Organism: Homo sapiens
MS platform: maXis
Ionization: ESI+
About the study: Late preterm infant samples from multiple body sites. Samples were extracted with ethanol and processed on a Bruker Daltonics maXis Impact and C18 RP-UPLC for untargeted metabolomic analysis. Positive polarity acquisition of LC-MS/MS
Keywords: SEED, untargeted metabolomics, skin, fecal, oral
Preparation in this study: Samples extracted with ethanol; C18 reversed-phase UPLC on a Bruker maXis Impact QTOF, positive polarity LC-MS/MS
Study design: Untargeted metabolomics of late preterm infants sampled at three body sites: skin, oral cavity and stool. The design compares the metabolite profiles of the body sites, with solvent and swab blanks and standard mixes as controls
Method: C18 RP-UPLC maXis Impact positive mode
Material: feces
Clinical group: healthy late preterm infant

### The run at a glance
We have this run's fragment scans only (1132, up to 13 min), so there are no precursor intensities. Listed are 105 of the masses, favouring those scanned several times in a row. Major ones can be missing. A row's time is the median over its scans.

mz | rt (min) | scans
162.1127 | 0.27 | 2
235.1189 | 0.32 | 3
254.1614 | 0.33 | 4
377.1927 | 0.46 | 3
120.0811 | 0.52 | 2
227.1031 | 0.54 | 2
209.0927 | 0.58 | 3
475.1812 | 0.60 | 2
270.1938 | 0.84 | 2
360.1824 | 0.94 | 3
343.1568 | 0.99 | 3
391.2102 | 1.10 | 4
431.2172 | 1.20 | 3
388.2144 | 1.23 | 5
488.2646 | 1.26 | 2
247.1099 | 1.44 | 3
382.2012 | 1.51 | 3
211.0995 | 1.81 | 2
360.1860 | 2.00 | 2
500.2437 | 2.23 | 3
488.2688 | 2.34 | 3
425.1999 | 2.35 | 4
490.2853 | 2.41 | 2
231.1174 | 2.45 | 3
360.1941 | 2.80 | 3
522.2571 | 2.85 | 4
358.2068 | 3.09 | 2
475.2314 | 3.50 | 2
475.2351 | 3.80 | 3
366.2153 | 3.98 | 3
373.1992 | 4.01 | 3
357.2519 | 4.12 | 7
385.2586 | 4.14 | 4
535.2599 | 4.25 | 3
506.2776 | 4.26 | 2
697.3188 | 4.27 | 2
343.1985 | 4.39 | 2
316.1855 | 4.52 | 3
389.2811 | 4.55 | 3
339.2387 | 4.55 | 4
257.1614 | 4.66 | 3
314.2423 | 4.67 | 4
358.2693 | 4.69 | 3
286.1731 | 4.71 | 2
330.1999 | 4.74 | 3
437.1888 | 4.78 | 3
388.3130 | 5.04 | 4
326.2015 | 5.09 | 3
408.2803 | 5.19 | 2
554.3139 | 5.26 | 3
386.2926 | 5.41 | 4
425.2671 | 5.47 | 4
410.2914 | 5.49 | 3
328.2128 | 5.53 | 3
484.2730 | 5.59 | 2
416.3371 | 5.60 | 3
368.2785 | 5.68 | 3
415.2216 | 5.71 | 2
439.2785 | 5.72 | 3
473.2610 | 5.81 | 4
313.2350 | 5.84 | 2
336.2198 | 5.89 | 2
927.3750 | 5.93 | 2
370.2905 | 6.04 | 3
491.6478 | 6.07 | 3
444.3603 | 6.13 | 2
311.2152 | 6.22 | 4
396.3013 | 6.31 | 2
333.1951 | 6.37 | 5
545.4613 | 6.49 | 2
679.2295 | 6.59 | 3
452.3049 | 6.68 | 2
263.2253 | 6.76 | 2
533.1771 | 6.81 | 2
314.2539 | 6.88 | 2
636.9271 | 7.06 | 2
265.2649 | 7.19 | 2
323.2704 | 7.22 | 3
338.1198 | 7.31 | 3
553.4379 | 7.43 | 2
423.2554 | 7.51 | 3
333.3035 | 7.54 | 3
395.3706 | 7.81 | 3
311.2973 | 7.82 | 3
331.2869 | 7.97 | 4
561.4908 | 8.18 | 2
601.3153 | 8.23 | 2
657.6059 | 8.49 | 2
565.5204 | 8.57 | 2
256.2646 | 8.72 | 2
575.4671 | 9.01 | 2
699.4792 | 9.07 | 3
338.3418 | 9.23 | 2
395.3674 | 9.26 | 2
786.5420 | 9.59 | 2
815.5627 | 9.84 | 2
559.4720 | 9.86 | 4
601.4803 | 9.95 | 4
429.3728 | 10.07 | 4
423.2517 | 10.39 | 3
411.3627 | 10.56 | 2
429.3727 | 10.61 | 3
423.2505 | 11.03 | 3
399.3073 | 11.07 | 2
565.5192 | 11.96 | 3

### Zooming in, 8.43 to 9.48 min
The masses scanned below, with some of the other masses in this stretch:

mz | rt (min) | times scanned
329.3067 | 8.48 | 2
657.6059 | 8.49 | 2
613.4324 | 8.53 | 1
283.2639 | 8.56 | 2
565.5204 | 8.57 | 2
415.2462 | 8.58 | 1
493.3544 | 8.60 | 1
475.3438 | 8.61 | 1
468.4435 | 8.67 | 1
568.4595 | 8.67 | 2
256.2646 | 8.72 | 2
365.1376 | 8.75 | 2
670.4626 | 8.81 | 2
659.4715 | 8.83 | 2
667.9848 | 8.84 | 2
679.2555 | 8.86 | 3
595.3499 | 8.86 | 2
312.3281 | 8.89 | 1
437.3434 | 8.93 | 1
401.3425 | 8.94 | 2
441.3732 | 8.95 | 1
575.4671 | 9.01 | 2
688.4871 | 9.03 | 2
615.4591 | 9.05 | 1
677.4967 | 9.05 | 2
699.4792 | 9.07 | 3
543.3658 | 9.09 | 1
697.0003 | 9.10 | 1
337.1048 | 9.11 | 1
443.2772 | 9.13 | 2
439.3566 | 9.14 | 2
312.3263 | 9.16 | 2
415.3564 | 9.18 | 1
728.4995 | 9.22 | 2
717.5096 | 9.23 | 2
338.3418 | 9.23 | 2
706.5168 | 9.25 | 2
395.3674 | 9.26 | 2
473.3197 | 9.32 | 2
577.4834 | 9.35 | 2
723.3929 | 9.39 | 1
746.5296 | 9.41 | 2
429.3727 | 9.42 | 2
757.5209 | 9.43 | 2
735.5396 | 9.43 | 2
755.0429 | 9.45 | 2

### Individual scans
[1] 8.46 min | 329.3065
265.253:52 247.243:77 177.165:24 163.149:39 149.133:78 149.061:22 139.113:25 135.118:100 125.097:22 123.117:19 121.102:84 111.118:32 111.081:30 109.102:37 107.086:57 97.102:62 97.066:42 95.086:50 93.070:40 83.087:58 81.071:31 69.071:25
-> C20H41O3+; most likely C20H40O3 as [M+H]+. No structure assigned. Confidence 0.80.
Ranked candidates for C20H40O3 [M+H]+: ethyl 18-hydroxyoctadecanoate, CCOC(=O)CCCCCCCCCCCCCCCCCO (7%); ethyl 12-hydroxyoctadecanoate, CCCCCCC(O)CCCCCCCCCCC(=O)OCC (5%); ethyl 10-hydroxyoctadecanoate, CCCCCCCCC(O)CCCCCCCCC(=O)OCC (3%); ethyl 9-hydroxyoctadecanoate, CCCCCCCCCC(O)CCCCCCCC(=O)OCC (3%); something else (82%)
Annotated peaks: 265.253 C18H33O+; 247.243 C18H31+; 177.165 C13H21+; 163.149 C12H19+; 149.133 C11H17+; 139.113 C9H15O+; 135.118 C10H15+; 125.097 C8H13O+; 123.117 C9H15+; 121.102 C9H13+; 111.118 C8H15+; 111.081 C7H11O+; 109.102 C8H13+; 107.086 C8H11+; 97.102 C7H13+; 97.066 C6H9O+; 95.086 C7H11+; 93.070 C7H9+; 83.087 C6H11+; 81.071 C6H9+; 69.071 C5H9+

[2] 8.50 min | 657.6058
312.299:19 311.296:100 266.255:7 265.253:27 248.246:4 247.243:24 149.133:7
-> Ion formula C40H81O6+; adduct and structure open. Confidence 0.99.
Annotated peaks: 311.296 C20H39O2+; 265.253 C18H33O+; 247.243 C18H31+; 149.133 C11H17+

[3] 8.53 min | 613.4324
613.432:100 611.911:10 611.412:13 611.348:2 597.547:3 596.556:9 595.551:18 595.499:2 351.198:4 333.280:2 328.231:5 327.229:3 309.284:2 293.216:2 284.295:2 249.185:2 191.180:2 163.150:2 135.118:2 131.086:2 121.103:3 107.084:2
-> Tentative composition C32H62NaO9+. Another ion of the same compound would help confirm this.

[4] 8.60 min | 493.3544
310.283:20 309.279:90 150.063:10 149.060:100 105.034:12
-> C29H49O6+; most likely C29H48O6 as [M+H]+. No structure assigned. Confidence 0.98.
Ranked candidates for C29H48O6 [M+H]+: CCCCCCC(O)CCCCCCCCCCC(=O)OCCOCCOC(=O)c1ccccc1 (in silico) (20%); something else (80%)
Annotated peaks: 309.279 C20H37O2+; 149.060 C9H9O2+; 105.034 C7H5O+

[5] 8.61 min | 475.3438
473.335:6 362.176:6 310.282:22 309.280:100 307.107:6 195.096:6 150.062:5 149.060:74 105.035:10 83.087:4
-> Appears at about the same time as scan 4, and the two masses fit one molecule, C29H48O6, as [M+H]+ there and [M+H-H2O]+ here. Going by this scan only: Tentatively 2-[2-[(Z)-octadec-9-enoyl]oxyethoxy]ethyl benzoate, CCCCCCCCC=CCCCCCCCC(=O)OCCOCCOC(=O)c1ccccc1 or a related isomer (C29H46O5, [M+H]+). Confidence 0.53. Class: Benzene and substituted derivatives.
Ranked candidates for C29H46O5 [M+H]+: 2-[2-[(Z)-octadec-9-enoyl]oxyethoxy]ethyl benzoate, CCCCCCCCC=CCCCCCCCC(=O)OCCOCCOC(=O)c1ccccc1 (42%); something else (58%)
Annotated peaks: 309.280 C20H37O2+; 149.060 C9H9O2+; 105.035 C7H5O+; 83.087 C6H11+

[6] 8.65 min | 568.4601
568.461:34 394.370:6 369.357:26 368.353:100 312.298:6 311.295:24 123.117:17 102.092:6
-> C33H62NO6+; most likely C33H61NO6 as [M+H]+. No structure assigned. Confidence 0.88.
Ranked candidates for C33H61NO6 [M+H]+: CCCCCCCCCCCCCCCCCC(=O)OCCN1C(C)(C)CC(OC(=O)CCC(=O)O)CC1(C)C (in silico) (22%); something else (78%)
Annotated peaks: 568.461 precursor; 394.370 C25H48NO2+; 368.353 C23H46NO2+; 311.295 C20H39O2+; 123.117 C9H15+; 102.092 C5H12NO+

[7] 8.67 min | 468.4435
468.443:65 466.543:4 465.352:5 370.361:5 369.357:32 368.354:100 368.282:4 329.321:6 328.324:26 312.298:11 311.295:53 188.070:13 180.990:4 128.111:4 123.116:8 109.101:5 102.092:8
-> Tentatively CCCCCCCCCCCCCCCCCC(=O)OCCN1C(C)(C)CC(O)CC1(C)C or a related isomer (C29H57NO3, [M+H]+). Confidence 0.61. Class: Fatty Acyls.
Annotated peaks: 468.443 precursor; 368.354 C23H46NO2+; 328.324 C20H42NO2+; 311.295 C20H39O2+; 123.116 C9H15+; 109.101 C8H13+; 102.092 C5H12NO+

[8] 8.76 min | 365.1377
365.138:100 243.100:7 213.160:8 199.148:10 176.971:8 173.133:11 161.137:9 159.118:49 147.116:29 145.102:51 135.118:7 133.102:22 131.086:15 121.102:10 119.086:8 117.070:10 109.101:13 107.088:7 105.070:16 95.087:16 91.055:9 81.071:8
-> Tentative composition C22H21O5+. Confidence 0.64.
Annotated peaks: 365.138 precursor; 243.100 C15H15O3+; 159.118 C12H15+; 147.116 C11H15+; 145.102 C11H13+; 135.118 C10H15+; 133.102 C10H13+; 131.086 C10H11+; 121.102 C9H13+; 119.086 C9H11+; 117.070 C9H9+; 109.101 C8H13+; 105.070 C8H9+; 95.087 C7H11+; 91.055 C7H7+; 81.071 C6H9+

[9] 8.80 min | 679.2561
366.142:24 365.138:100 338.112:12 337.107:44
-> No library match. Ranked ion formulas (unconfirmed): C40H39O10+, score 0.20.

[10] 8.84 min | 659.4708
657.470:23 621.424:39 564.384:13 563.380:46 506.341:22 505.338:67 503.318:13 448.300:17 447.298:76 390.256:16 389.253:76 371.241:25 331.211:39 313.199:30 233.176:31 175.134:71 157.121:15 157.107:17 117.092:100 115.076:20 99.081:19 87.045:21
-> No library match. Formula: undetermined. Fragments with one fitting formula: 87.045 C4H7O2+.

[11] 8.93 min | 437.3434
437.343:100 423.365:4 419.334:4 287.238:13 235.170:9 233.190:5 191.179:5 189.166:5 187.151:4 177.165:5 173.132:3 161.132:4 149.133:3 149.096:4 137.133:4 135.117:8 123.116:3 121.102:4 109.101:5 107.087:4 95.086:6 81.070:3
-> Ion formula C30H45O2+; adduct and structure open. Confidence 0.98. Class: Prenol lipids. This scan alone may not settle the call.
Ranked candidates for C30H44O2 [M+H]+: CC1CCC2(C)CCC3(C)C(=CC(=O)C4C5(C)C=CC(=O)C(C)(C)C5CCC43C)C2C1C (in silico) (5%); CC1(C)CCC2(C)CCC3(C)C(=CC(=O)C4C5(C)C=CC(=O)C(C)(C)C5CCC43C)C2C1 (in silico) (5%); something else (90%)
Annotated peaks: 437.343 precursor; 419.334 C30H43O+ (H2O lost); 287.238 C20H31O+; 235.170 C15H23O2+; 233.190 C16H25O+; 191.179 C14H23+; 189.166 C14H21+; 177.165 C13H21+; 173.132 C13H17+; 161.132 C12H17+; 149.133 C11H17+; 149.096 C10H13O+; 137.133 C10H17+; 135.117 C10H15+; 123.116 C9H15+; 121.102 C9H13+; 109.101 C8H13+; 107.087 C8H11+; 95.086 C7H11+; 81.070 C6H9+

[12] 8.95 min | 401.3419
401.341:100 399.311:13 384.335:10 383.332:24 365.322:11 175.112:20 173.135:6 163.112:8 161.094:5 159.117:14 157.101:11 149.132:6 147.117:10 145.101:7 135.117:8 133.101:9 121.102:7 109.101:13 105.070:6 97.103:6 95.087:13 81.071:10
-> C27H45O2+; most likely C27H44O2 as [M+H]+. No structure assigned. Confidence 0.91. Class: Steroids and steroid derivatives. This scan alone may not settle the call.
Ranked candidates for C27H44O2 [M+H]+: 7-Oxocholesterol, CC(C)CCCC(C)C1CCC2C3C(=O)C=C4CC(O)CCC4(C)C3CCC12C (44%); CC(C)CCCC(C)C1CCC2C3C(=O)C=C4CCCC(O)C4(C)C3CCC12C (5%); CCCCCCCCC1CCC2C3C(=O)C=C4CC(O)CCC4(C)C3CCC12C (5%); Colestolone, CC(C)CCCC(C)C1CC(=O)C2=C3CCC4CC(O)CCC4(C)C3CCC21C (4%); something else (42%)
Annotated peaks: 401.341 precursor; 383.332 C27H43O+ (H2O lost); 365.322 C27H41+ (2 H2O lost); 175.112 C12H15O+; 173.135 C13H17+; 163.112 C11H15O+; 159.117 C12H15+; 157.101 C12H13+; 149.132 C11H17+; 147.117 C11H15+; 145.101 C11H13+; 135.117 C10H15+; 133.101 C10H13+; 121.102 C9H13+; 109.101 C8H13+; 105.070 C8H9+; 97.103 C7H13+; 95.087 C7H11+; 81.071 C6H9+

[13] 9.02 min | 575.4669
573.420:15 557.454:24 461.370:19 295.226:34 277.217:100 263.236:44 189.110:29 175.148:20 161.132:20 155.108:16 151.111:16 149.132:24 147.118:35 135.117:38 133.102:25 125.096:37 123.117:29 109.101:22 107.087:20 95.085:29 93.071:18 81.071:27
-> Tentative composition C36H63O5+. The call may need more than this one scan. Confidence 0.57.
Annotated peaks: 557.454 C36H61O4+ (H2O lost); 295.226 C18H31O3+; 277.217 C18H29O2+; 263.236 C18H31O+; 175.148 C13H19+; 161.132 C12H17+; 155.108 C9H15O2+; 151.111 C10H15O+; 149.132 C11H17+; 147.118 C11H15+; 135.117 C10H15+; 133.102 C10H13+; 125.096 C8H13O+; 123.117 C9H15+; 109.101 C8H13+; 107.087 C8H11+; 95.085 C7H11+; 93.071 C7H9+; 81.071 C6H9+

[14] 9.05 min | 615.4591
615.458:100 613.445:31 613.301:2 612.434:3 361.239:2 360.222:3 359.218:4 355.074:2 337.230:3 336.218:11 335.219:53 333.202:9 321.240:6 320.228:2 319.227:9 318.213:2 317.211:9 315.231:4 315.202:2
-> Tentative composition C36H64NaO6+. Confidence 0.56.
Annotated peaks: 615.458 precursor; 359.218 C20H32NaO4+; 335.219 C18H32NaO4+; 333.202 C18H30NaO4+; 321.240 C18H34NaO3+

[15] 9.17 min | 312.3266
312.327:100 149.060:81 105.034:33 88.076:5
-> Ion formula C20H42NO+; adduct and structure open. This scan alone may not settle the call.

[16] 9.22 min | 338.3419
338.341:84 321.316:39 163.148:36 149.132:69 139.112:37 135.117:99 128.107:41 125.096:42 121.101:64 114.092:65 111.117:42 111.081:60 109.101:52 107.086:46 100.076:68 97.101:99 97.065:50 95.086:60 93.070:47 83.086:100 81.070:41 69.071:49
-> C22H44NO+; most likely C22H43NO as [M+H]+. No structure assigned. Confidence 0.97. Class: Fatty Acyls.
Annotated peaks: 338.341 precursor; 321.316 C22H41O+ (NH3 lost); 163.148 C12H19+; 149.132 C11H17+; 139.112 C9H15O+; 135.117 C10H15+; 128.107 C7H14NO+; 125.096 C8H13O+; 121.101 C9H13+; 114.092 C6H12NO+; 111.117 C8H15+; 111.081 C7H11O+; 109.101 C8H13+; 107.086 C8H11+; 100.076 C5H10NO+; 97.101 C7H13+; 97.065 C6H9O+; 95.086 C7H11+; 93.070 C7H9+; 83.086 C6H11+; 81.070 C6H9+; 69.071 C5H9+

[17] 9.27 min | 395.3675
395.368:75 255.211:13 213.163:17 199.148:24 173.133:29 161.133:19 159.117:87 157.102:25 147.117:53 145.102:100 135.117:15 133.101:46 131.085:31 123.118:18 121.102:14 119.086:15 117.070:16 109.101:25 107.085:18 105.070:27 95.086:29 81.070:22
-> Tentative composition C29H47+. Confidence 0.88. Class: Steroids and steroid derivatives.
Ranked candidates: Ikshusterol, CCC(CCC(C)C1CCC2C3C(O)C=C4CC(O)CCC4(C)C3CCC12C)C(C)C as [M+H-2H2O]+ (19%); Stigmast-4-ene-3,6-diol, CCC(CCC(C)C1CCC2C3CC(O)C4=CC(O)CCC4(C)C3CCC12C)C(C)C as [M+H-2H2O]+ (4%); CCC(CCC(C)C1CCC2C3C=CC4=CC=CCC4(C)C3CCC12C)C(C)C as [M+H]+ (4%); something else (73%)
Annotated peaks: 395.368 precursor; 255.211 C19H27+; 213.163 C16H21+; 199.148 C15H19+; 173.133 C13H17+; 161.133 C12H17+; 159.117 C12H15+; 157.102 C12H13+; 147.117 C11H15+; 145.102 C11H13+; 135.117 C10H15+; 133.101 C10H13+; 131.085 C10H11+; 123.118 C9H15+; 121.102 C9H13+; 119.086 C9H11+; 117.070 C9H9+; 109.101 C8H13+; 107.085 C8H11+; 105.070 C8H9+; 95.086 C7H11+; 81.070 C6H9+

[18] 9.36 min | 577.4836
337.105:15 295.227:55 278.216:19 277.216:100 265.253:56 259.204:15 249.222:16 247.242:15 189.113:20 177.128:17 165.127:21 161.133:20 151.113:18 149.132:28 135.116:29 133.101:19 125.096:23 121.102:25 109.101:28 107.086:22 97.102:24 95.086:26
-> Tentative composition C36H65O5+. Confidence 0.63.
Annotated peaks: 295.227 C18H31O3+; 277.216 C18H29O2+; 265.253 C18H33O+; 259.204 C18H27O+; 249.222 C17H29O+; 247.242 C18H31+; 189.113 C9H17O4+; 177.128 C12H17O+; 165.127 C11H17O+; 161.133 C12H17+; 151.113 C10H15O+; 149.132 C11H17+; 135.116 C10H15+; 133.101 C10H13+; 125.096 C8H13O+; 121.102 C9H13+; 109.101 C8H13+; 107.086 C8H11+; 97.102 C7H13+; 95.086 C7H11+

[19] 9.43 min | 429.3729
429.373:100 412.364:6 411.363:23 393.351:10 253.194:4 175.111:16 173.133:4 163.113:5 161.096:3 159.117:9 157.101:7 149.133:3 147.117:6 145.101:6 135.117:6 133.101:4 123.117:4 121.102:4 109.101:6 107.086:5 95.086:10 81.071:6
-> Tentatively CCC(CCC(C)C1CCC2C3C(=O)C=C4CC(O)CCC4(C)C3CCC12C)C(C)C or a related isomer (C29H48O2, [M+H]+). Confidence 0.51. Class: Steroids and steroid derivatives.
Ranked candidates for C29H48O2 [M+H]+: CCC(CCC(C)C1CCC2C3C(=O)C=C4CC(O)CCC4(C)C3CCC12C)C(C)C (24%); 6alpha-hydroxystigmast-4-en-3-one, CCC(CCC(C)C1CCC2C3CC(O)C4=CC(=O)CCC4(C)C3CCC12C)C(C)C (10%); CCC(CCC(C)C1CCC2C3C(C=O)=C4CC(O)CCC4(C)C3CCC12C)C(C)C (5%); something else (61%)
Annotated peaks: 429.373 precursor; 411.363 C29H47O+ (H2O lost); 393.351 C29H45+ (2 H2O lost); 175.111 C12H15O+; 173.133 C13H17+; 163.113 C11H15O+; 161.096 C11H13O+; 159.117 C12H15+; 157.101 C12H13+; 149.133 C11H17+; 147.117 C11H15+; 145.101 C11H13+; 135.117 C10H15+; 133.101 C10H13+; 123.117 C9H15+; 121.102 C9H13+; 109.101 C8H13+; 107.086 C8H11+; 95.086 C7H11+; 81.071 C6H9+

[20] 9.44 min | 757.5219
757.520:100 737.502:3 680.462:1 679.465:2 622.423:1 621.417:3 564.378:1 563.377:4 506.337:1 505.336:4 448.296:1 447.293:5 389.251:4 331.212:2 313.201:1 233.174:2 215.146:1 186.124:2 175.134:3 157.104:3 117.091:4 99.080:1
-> Tentative composition C42H75N2NaO6P+. Another ion of the same compound would help confirm this. Confidence 0.85.
Annotated peaks: 757.520 precursor; 389.251 C27H33O2+; 215.146 C15H19O+; 186.124 C11H17NNa+; 175.134 C9H19O3+; 117.091 C6H13O2+; 99.080 C6H11O+

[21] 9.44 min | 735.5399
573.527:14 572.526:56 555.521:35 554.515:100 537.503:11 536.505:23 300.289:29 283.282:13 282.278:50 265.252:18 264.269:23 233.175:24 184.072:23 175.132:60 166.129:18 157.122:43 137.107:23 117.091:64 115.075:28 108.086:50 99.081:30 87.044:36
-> Tentative composition C42H76N2O6P+. This scan alone may not settle the call. Confidence 0.74.
Annotated peaks: 536.505 C34H66NO3+; 300.289 C18H38NO2+; 282.278 C18H36NO+; 265.252 C18H33O+; 264.269 C18H34N+; 184.072 C5H15NO4P+; 175.132 C9H19O3+; 157.122 C9H17O2+; 137.107 C8H13N2+; 117.091 C6H13O2+; 115.075 C6H11O2+; 99.081 C6H11O+; 87.044 C4H7O2+

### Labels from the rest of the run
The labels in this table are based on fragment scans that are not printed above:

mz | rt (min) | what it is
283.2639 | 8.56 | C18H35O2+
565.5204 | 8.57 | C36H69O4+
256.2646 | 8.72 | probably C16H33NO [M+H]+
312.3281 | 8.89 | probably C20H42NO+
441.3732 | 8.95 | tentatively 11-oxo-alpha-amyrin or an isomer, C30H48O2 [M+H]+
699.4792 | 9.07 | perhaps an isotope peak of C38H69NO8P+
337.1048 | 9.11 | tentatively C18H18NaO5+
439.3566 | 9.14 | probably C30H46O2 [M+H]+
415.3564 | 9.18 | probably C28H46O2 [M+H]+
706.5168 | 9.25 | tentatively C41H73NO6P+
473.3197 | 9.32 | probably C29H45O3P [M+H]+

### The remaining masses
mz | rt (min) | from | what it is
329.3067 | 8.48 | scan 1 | probably C20H40O3 [M+H]+
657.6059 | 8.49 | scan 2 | C40H81O6+
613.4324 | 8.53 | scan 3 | tentatively C32H62NaO9+
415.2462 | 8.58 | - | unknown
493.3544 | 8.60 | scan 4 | probably C29H48O6 [M+H]+
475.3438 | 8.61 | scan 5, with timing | tentatively 2-[2-[(Z)-octadec-9-enoyl]oxyethoxy]ethyl benzoate or an isomer, C29H46O5 [M+H]+, usually a lab contaminant, though it may just be [M+H-H2O]+ of the molecule that gives 493.3544 (C29H48O6)
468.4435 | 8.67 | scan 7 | tentatively CCCCCCCCCCCCCCCCCC(=O)OCCN1C(C)(C)CC(O)CC1(C)C or an isomer, C29H57NO3 [M+H]+, usually a lab contaminant
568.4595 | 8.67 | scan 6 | probably C33H61NO6 [M+H]+
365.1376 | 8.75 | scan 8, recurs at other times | tentatively C22H21O5+ (perhaps background, or a peak's tail)
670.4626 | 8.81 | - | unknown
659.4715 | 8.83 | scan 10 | unknown
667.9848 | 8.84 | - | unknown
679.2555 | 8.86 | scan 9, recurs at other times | unknown (perhaps background, or a peak's tail)
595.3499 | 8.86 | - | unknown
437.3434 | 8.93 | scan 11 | probably C30H45O2+
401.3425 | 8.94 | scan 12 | probably C27H44O2 [M+H]+
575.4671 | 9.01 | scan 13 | tentatively C36H63O5+
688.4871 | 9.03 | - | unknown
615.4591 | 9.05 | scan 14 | tentatively C36H64NaO6+
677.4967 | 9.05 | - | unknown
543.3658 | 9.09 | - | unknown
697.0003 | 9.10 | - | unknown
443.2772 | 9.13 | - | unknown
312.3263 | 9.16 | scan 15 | probably C20H42NO+
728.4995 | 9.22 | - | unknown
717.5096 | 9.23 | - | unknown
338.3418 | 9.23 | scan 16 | probably C22H43NO [M+H]+
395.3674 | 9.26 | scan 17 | tentatively C29H47+
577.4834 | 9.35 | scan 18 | tentatively C36H65O5+
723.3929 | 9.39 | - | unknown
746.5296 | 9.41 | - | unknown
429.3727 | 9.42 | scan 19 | tentatively CCC(CCC(C)C1CCC2C3C(=O)C=C4CC(O)CCC4(C)C3CCC12C)C(C)C or an isomer, C29H48O2 [M+H]+
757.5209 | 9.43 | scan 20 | tentatively C42H75N2NaO6P+
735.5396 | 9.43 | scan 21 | tentatively C42H76N2O6P+
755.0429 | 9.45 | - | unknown